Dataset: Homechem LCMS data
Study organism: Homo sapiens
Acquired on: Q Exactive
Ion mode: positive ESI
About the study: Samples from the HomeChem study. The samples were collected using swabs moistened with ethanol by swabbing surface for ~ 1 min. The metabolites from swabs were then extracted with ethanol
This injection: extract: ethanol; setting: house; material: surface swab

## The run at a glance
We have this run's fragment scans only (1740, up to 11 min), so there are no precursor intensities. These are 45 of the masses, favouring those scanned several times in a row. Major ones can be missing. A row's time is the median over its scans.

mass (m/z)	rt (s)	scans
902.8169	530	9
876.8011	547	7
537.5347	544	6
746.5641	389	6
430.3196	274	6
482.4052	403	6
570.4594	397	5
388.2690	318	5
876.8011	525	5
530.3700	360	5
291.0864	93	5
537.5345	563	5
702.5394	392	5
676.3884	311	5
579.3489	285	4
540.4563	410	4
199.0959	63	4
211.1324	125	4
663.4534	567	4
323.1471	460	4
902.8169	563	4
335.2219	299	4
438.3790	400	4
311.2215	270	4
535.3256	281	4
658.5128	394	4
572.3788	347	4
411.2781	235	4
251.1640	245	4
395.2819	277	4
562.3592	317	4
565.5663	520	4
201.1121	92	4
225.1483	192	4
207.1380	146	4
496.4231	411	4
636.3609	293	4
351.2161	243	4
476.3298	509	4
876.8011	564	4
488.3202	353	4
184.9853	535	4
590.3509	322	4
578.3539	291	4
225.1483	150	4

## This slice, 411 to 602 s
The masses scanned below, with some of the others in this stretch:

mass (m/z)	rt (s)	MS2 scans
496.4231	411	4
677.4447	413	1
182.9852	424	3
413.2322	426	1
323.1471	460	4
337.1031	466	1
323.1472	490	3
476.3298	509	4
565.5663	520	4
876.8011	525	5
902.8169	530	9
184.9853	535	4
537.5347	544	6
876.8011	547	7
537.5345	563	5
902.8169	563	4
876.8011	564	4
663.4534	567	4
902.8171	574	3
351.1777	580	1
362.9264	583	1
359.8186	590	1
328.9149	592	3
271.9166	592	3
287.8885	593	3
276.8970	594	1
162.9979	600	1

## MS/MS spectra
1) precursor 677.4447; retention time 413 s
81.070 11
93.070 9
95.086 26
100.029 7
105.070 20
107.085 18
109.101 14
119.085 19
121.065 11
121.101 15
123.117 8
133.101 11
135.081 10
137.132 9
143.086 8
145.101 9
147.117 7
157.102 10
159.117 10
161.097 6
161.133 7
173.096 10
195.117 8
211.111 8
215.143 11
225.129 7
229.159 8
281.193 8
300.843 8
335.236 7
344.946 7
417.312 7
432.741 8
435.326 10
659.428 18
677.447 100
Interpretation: Ion formula probably C33H66NaO12+. This ion alone may not settle the call. (p = 0.52).
Peaks:
- m/z 677.447 precursor
- m/z 229.159 C16H21O+
- m/z 215.143 C15H19O+
- m/z 211.111 C15H15O+
- m/z 195.117 C15H15+
- m/z 173.096 C12H13O+
- m/z 161.133 C12H17+
- m/z 161.097 C11H13O+
- m/z 159.117 C12H15+
- m/z 157.102 C12H13+
- m/z 147.117 C11H15+
- m/z 145.101 C11H13+
- m/z 143.086 C11H11+
- m/z 137.132 C10H17+
- m/z 133.101 C10H13+
- m/z 123.117 C9H15+
- m/z 121.065 C8H9O+
- m/z 119.085 C9H11+
- m/z 109.101 C8H13+
- m/z 107.085 C8H11+
- m/z 105.070 C8H9+
- m/z 95.086 C7H11+
- m/z 93.070 C7H9+
- m/z 81.070 C6H9+

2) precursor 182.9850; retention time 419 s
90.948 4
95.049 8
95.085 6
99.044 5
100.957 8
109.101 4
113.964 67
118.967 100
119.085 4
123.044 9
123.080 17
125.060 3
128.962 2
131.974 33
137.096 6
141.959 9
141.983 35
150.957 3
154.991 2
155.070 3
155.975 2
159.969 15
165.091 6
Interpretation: Likely inorganic or metal-containing ion. (p = 0.80)

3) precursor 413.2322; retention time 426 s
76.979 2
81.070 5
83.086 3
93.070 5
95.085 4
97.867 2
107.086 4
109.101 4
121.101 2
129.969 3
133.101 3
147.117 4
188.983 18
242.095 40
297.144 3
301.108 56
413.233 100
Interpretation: C20H38NaO5S+; most likely C20H38O5S as [M+Na]+. No structure assigned. (p = 0.71).
Peaks:
- m/z 413.233 precursor
- m/z 301.108 C12H22NaO5S+
- m/z 188.983 C4H6NaO5S+
- m/z 147.117 C11H15+
- m/z 133.101 C10H13+
- m/z 109.101 C8H13+
- m/z 107.086 C8H11+
- m/z 95.085 C7H11+
- m/z 93.070 C7H9+
- m/z 83.086 C6H11+
- m/z 81.070 C6H9+
Structure candidates for C20H38O5S [M+Na]+, most likely first:
- CCCCC(CC)COC(=O)CS(=O)CC(=O)OCC(CC)CCCC (in silico): 0.11
- none of these: 0.89

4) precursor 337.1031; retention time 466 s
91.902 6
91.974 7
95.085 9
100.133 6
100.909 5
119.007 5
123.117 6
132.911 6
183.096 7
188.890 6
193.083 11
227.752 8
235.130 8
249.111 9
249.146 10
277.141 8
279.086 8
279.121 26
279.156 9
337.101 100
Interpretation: Low-mass fragments fit 123.117 C9H15+, 95.085 C7H11+.

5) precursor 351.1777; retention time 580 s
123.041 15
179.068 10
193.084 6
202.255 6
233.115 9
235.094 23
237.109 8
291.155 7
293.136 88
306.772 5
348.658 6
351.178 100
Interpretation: C17H28NaO6+; most likely C17H28O6 as [M+Na]+. No structure assigned. (p = 0.85).
Peaks:
- m/z 351.178 precursor
- m/z 293.136 C14H22NaO5+ (C3H6O lost)
- m/z 237.109 C11H18NaO4+
- m/z 235.094 C11H16NaO4+
- m/z 233.115 C12H18NaO3+
- m/z 193.084 C9H14NaO3+
- m/z 179.068 C8H12NaO3+
- m/z 123.041 C5H8NaO2+

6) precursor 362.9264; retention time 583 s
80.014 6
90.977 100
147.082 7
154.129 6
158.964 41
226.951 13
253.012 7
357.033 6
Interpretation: Likely salt cluster ion. (p = 0.94)

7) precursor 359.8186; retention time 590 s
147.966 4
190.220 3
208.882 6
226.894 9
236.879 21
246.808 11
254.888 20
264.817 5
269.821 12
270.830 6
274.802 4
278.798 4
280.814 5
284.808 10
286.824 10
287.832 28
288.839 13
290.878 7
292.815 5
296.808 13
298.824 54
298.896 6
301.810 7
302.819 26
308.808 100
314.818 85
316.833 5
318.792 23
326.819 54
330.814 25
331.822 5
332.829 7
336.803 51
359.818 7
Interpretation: Likely inorganic or metal-containing ion. (p = 0.80)

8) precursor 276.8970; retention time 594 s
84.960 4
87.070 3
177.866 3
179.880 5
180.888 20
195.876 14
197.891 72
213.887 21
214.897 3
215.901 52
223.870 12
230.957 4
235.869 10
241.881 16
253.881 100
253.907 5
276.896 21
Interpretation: Likely inorganic or metal-containing ion. (p = 0.80)

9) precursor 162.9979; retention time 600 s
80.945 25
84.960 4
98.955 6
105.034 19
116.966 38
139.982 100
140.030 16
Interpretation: Likely inorganic or metal-containing ion. (p = 0.80)

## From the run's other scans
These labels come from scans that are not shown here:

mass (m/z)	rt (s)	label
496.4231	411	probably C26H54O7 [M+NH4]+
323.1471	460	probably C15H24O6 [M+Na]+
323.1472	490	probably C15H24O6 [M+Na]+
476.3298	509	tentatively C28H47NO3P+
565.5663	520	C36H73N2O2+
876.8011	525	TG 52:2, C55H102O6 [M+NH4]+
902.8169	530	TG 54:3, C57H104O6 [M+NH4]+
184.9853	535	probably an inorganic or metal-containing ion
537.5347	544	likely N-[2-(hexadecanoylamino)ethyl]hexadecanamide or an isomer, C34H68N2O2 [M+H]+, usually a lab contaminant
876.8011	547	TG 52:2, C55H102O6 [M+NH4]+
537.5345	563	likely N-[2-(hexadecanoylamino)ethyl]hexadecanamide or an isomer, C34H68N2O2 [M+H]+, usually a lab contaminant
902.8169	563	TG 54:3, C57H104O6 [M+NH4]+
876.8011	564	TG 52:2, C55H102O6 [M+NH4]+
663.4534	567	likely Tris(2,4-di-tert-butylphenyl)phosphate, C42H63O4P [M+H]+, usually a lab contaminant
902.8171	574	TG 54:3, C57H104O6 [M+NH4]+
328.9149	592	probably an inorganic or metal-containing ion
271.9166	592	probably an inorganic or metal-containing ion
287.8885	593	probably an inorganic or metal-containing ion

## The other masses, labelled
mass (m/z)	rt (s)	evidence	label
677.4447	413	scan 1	tentatively C33H66NaO12+
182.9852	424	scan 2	probably an inorganic or metal-containing ion
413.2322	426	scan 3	probably C20H38O5S [M+Na]+
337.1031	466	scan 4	unlabelled
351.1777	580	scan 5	probably C17H28O6 [M+Na]+
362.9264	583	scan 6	probably a salt cluster ion
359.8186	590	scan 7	probably an inorganic or metal-containing ion
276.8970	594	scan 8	probably an inorganic or metal-containing ion
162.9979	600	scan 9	probably an inorganic or metal-containing ion